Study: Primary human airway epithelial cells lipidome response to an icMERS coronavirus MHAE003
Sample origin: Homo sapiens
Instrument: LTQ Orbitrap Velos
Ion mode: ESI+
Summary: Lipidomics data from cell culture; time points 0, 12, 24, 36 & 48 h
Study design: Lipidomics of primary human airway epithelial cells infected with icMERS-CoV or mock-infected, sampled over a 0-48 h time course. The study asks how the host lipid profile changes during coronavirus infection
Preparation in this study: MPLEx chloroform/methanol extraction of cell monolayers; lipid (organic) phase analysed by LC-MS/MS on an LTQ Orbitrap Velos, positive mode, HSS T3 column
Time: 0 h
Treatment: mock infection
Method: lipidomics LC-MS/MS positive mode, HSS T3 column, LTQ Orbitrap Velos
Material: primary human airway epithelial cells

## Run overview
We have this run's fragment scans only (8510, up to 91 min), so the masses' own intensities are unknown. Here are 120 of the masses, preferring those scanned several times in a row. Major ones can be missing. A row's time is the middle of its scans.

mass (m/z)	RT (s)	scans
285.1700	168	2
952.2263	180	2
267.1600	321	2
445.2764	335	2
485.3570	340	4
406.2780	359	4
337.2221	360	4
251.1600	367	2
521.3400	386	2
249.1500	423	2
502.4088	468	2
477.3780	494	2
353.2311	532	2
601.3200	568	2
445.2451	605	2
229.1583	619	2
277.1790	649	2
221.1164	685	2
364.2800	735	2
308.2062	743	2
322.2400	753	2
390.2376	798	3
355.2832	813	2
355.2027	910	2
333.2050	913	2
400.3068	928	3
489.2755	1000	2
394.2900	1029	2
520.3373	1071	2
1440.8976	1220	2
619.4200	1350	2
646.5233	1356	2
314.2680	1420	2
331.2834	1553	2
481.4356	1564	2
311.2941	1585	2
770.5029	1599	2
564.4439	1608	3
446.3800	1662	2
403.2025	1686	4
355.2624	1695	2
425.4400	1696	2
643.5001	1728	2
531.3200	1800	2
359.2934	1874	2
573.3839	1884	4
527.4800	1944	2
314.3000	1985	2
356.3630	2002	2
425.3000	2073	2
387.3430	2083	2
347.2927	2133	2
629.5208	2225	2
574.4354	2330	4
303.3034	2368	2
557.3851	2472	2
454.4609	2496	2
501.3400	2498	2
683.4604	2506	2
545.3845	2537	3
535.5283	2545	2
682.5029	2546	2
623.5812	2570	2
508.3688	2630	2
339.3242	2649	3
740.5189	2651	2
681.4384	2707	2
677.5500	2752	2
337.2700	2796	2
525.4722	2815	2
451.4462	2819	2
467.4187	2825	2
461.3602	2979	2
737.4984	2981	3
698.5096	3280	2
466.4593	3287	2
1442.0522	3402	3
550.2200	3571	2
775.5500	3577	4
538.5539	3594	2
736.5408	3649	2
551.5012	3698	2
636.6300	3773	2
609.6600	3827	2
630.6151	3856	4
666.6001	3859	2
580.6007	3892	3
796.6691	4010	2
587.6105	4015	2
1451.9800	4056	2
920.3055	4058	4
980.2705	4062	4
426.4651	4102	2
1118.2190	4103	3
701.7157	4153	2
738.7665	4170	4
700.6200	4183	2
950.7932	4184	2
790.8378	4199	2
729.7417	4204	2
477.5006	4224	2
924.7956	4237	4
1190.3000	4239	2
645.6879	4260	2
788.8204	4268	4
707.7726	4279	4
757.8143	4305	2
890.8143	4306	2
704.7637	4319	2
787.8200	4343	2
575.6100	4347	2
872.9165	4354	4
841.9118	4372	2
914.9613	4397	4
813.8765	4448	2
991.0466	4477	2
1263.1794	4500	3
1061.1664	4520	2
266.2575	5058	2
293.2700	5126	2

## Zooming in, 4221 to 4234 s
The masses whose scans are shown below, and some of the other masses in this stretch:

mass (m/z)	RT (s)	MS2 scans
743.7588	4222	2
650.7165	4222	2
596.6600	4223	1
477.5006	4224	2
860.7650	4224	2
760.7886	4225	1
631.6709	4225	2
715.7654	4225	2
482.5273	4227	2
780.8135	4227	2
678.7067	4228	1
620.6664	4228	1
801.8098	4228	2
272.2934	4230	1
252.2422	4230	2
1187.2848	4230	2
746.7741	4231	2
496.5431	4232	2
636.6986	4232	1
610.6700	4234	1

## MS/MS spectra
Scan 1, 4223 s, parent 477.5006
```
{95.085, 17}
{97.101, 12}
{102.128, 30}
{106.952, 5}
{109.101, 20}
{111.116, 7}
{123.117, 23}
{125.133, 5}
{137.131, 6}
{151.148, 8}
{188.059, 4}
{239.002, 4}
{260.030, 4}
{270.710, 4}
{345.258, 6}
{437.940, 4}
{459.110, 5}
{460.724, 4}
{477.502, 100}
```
Ion formula probably C33H65O+.
Assigned peaks: 95.085: C7H11+; 97.101: C7H13+; 109.101: C8H13+; 111.116: C8H15+; 123.117: C9H15+; 125.133: C9H17+; 137.131: C10H17+; 151.148: C11H19+; 477.502: precursor

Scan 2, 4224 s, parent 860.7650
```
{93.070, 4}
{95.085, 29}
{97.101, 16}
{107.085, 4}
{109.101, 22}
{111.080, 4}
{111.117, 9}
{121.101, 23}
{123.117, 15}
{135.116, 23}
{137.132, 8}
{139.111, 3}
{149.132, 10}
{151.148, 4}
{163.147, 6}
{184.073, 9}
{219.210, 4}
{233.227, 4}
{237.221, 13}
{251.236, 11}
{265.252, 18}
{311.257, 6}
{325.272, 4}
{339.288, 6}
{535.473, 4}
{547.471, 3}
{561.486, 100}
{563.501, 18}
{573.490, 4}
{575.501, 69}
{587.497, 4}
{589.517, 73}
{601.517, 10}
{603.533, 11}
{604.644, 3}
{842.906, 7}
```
Level 3: TG 51:3 | C54H98O6 | [M+NH4]+.
Assigned peaks: 95.085: C7H11+; 97.101: C7H13+; 107.085: C8H11+; 109.101: C8H13+; 111.117: C8H15+; 121.101: C9H13+; 123.117: C9H15+; 135.116: C10H15+; 137.132: C10H17+; 149.132: C11H17+; 163.147: C12H19+; 219.210: C16H27+; 233.227: C17H29+; 237.221: C16H29O+; 251.236: C17H31O+; 265.252: C18H33O+; 311.257: C19H35O3+; 339.288: C21H39O3+; 535.473: C34H63O4+; 561.486: C36H65O4+; 563.501: C36H67O4+; 573.490: C37H65O4+; 575.501: C37H67O4+; 589.517: C38H69O4+; 601.517: C39H69O4+; 603.533: C39H71O4+

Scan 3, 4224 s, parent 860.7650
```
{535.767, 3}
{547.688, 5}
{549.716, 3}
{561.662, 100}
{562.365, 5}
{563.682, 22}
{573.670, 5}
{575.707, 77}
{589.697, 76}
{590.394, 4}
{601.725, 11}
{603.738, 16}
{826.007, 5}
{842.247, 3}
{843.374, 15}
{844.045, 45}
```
Ion formula C54H102NO6+; adduct and structure open. This scan alone may not settle the call.

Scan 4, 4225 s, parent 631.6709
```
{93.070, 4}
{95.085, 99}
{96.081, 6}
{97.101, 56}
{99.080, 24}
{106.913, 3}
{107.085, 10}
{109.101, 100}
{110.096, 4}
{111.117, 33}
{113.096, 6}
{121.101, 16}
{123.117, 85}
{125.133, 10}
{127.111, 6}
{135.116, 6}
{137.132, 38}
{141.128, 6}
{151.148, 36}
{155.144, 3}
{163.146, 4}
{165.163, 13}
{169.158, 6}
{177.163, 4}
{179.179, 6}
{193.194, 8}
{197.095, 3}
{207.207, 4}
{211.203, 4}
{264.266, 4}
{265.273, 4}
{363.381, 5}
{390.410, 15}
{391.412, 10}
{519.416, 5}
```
Ion formula probably C44H87O+.
Assigned peaks: 93.070: C7H9+; 95.085: C7H11+; 97.101: C7H13+; 99.080: C6H11O+; 107.085: C8H11+; 109.101: C8H13+; 111.117: C8H15+; 113.096: C7H13O+; 121.101: C9H13+; 123.117: C9H15+; 125.133: C9H17+; 127.111: C8H15O+; 135.116: C10H15+; 137.132: C10H17+; 141.128: C9H17O+; 151.148: C11H19+; 165.163: C12H21+; 169.158: C11H21O+; 177.163: C13H21+; 179.179: C13H23+; 193.194: C14H25+

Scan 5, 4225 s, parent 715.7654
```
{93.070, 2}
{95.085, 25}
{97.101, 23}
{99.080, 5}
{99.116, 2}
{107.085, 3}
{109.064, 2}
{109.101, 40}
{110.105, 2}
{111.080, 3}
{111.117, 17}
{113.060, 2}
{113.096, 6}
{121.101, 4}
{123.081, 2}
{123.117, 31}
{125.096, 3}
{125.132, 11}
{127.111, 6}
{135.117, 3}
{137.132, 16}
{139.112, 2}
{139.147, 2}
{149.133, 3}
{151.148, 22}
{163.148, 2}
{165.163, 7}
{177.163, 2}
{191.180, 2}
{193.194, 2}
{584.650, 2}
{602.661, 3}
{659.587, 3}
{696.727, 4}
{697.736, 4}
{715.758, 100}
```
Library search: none. Ranked ion formulas (unconfirmed): C50H99O+ 0.49. By mass alone: 165.163 C12H21+, 163.148 C12H19+, 151.148 C11H19+, 149.133 C11H17+, 139.112 C9H15O+, 137.132 C10H17+, 135.117 C10H15+, 125.132 C9H17+, 123.117 C9H15+, 123.081 C8H11O+, 121.101 C9H13+, 111.117 C8H15+, 109.101 C8H13+, 107.085 C8H11+, 99.116 C7H15+, 97.101 C7H13+, 95.085 C7H11+.

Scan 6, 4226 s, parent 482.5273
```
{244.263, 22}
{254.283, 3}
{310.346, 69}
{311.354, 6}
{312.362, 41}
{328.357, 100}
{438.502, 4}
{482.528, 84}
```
Ion formula C32H68NO+; adduct and structure open.
Assigned peaks: 244.263: C15H34NO+; 310.346: C21H44N+ (C11H24O lost); 312.362: C21H46N+ (C11H22O lost); 328.357: C21H46NO+ (C11H22 lost); 482.528: precursor

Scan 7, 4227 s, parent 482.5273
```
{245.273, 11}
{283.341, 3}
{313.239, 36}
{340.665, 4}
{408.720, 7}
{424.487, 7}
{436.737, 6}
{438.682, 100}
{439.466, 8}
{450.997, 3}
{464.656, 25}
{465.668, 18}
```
Ion formula C32H68NO+; adduct and structure open. This scan alone may not settle the call.

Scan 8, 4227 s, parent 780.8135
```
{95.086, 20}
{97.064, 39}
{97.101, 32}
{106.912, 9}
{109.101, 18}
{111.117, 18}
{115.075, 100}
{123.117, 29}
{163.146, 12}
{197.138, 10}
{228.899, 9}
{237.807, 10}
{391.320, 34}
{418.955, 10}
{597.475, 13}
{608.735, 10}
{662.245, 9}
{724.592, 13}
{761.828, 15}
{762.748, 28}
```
Ion formula probably C51H106NO3+.
Assigned peaks: 95.086: C7H11+; 97.064: C6H9O+; 97.101: C7H13+; 109.101: C8H13+; 111.117: C8H15+; 115.075: C6H11O2+; 123.117: C9H15+
Structure candidates for C51H102O3 [M+NH4]+, most likely first: 39-hydroxynonatriacontyl dodecanoate, CCCCCCCCCCCC(=O)OCCCCCCCCCCCCCCCCCCCCCCCCCCCCCCCCCCCCCCCO (0.12); tritriacontyl 12-hydroxyoctadecanoate, CCCCCCCCCCCCCCCCCCCCCCCCCCCCCCCCCOC(=O)CCCCCCCCCCC(O)CCCCCC (0.04); not listed (0.84)

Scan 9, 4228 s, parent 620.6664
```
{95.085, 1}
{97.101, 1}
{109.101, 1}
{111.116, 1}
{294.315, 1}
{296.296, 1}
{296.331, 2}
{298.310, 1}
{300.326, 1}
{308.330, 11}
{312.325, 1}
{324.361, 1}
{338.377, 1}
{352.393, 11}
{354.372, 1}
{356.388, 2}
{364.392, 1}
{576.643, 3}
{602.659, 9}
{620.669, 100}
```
Likely formula C42H85NO ([M+H]+, ion C42H86NO+).
Assigned peaks: 95.085: C7H11+; 97.101: C7H13+; 109.101: C8H13+; 111.116: C8H15+; 294.315: C20H40N+; 296.296: C19H38NO+; 296.331: C20H42N+; 298.310: C19H40NO+; 300.326: C19H42NO+; 308.330: C21H42N+; 312.325: C20H42NO+; 324.361: C22H46N+; 338.377: C23H48N+; 352.393: C24H50N+; 354.372: C23H48NO+; 356.388: C23H50NO+; 364.392: C25H50N+; 576.643: C40H82N+ (C2H4O lost); 602.659: C42H84N+ (H2O lost); 620.669: precursor

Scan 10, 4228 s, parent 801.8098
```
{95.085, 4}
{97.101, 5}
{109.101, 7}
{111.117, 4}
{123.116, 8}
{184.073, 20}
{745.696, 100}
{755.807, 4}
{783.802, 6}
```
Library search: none. No formula scored well. By mass alone: 123.116 C9H15+, 109.101 C8H13+, 97.101 C7H13+.

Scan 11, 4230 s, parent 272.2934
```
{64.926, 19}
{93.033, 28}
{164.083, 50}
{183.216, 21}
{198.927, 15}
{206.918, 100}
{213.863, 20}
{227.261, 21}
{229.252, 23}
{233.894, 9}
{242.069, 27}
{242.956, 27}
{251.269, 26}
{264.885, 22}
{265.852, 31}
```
Ion formula probably C17H38NO+. This scan alone may not settle the call. Some main peaks are unassigned, so the spectrum may be mixed.

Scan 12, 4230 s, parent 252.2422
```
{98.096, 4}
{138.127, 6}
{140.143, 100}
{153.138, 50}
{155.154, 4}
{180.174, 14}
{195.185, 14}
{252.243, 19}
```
Likely formula C15H29N3 ([M+H]+, ion C15H30N3+).
Assigned peaks: 138.127: C9H16N+ (C6H14N2 lost); 140.143: C9H18N+ (C6H12N2 lost); 153.138: C9H17N2+ (C6H13N lost); 155.154: C9H19N2+ (C6H11N lost); 180.174: C12H22N+ (C3H8N2 lost); 195.185: C12H23N2+ (C3H7N lost); 252.243: precursor

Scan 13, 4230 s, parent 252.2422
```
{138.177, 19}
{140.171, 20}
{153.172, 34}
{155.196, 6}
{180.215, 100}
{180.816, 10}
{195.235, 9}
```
Ion formula C15H30N3+; adduct and structure open. This scan alone may not settle the call. Some main peaks are unassigned, so the spectrum may be mixed.

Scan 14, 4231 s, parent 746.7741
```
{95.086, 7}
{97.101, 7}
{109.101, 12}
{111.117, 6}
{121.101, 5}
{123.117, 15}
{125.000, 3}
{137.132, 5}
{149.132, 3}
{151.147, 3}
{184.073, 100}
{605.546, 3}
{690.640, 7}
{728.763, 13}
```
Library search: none. No formula scored well. Precursor loses H2O to 728.763. By mass alone: 137.132 C10H17+, 123.117 C9H15+, 121.101 C9H13+, 111.117 C8H15+, 109.101 C8H13+, 97.101 C7H13+, 95.086 C7H11+.

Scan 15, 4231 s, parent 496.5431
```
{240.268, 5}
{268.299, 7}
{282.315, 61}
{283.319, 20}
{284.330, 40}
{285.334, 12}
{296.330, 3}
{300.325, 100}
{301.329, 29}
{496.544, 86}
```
Ion formula C33H70NO+; adduct and structure open.
Assigned peaks: 240.268: C16H34N+; 268.299: C18H38N+; 282.315: C19H40N+; 284.330: C19H42N+; 300.325: C19H42NO+ (C14H28 lost); 496.544: precursor

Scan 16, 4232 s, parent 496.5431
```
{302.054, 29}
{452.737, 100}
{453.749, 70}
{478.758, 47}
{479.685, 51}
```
Ion formula probably C33H70NO+.

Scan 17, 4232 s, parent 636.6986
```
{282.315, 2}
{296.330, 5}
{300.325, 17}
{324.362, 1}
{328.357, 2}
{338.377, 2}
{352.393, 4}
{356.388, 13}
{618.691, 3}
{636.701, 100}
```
Ion formula probably C43H90NO+.
Assigned peaks: 282.315: C19H40N+; 296.330: C20H42N+; 300.325: C19H42NO+; 324.362: C22H46N+; 328.357: C21H46NO+; 338.377: C23H48N+; 352.393: C24H50N+; 356.388: C23H50NO+; 618.691: C43H88N+ (H2O lost); 636.701: precursor

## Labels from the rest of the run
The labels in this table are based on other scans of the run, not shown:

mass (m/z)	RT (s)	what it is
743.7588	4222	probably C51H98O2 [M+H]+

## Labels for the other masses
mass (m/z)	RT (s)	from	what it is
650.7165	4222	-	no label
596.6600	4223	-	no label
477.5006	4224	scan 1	tentatively C33H65O+
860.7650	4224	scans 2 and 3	TG 51:3, C54H98O6 [M+NH4]+
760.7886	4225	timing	probably [M+NH4]+ of the molecule that gives 743.7588 (C51H98O2)
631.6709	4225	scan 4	tentatively C44H87O+
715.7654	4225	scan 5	no label
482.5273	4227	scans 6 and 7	C32H68NO+
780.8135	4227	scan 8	tentatively C51H106NO3+
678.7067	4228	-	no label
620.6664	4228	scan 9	probably C42H85NO [M+H]+
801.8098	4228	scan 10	no label
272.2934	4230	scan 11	tentatively C17H38NO+ (the spectrum may be mixed)
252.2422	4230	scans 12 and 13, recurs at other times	probably C15H29N3 [M+H]+ (perhaps background, or a peak's tail)
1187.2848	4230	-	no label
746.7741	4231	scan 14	no label
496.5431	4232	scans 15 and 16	C33H70NO+
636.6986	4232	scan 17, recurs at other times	tentatively C43H90NO+ (perhaps background, or a peak's tail)
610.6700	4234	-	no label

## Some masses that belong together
- At 4222 s, 2 masses probably come from one molecule, C51H98O2: 743.7588 [M+H]+ and 760.7886 [M+NH4]+.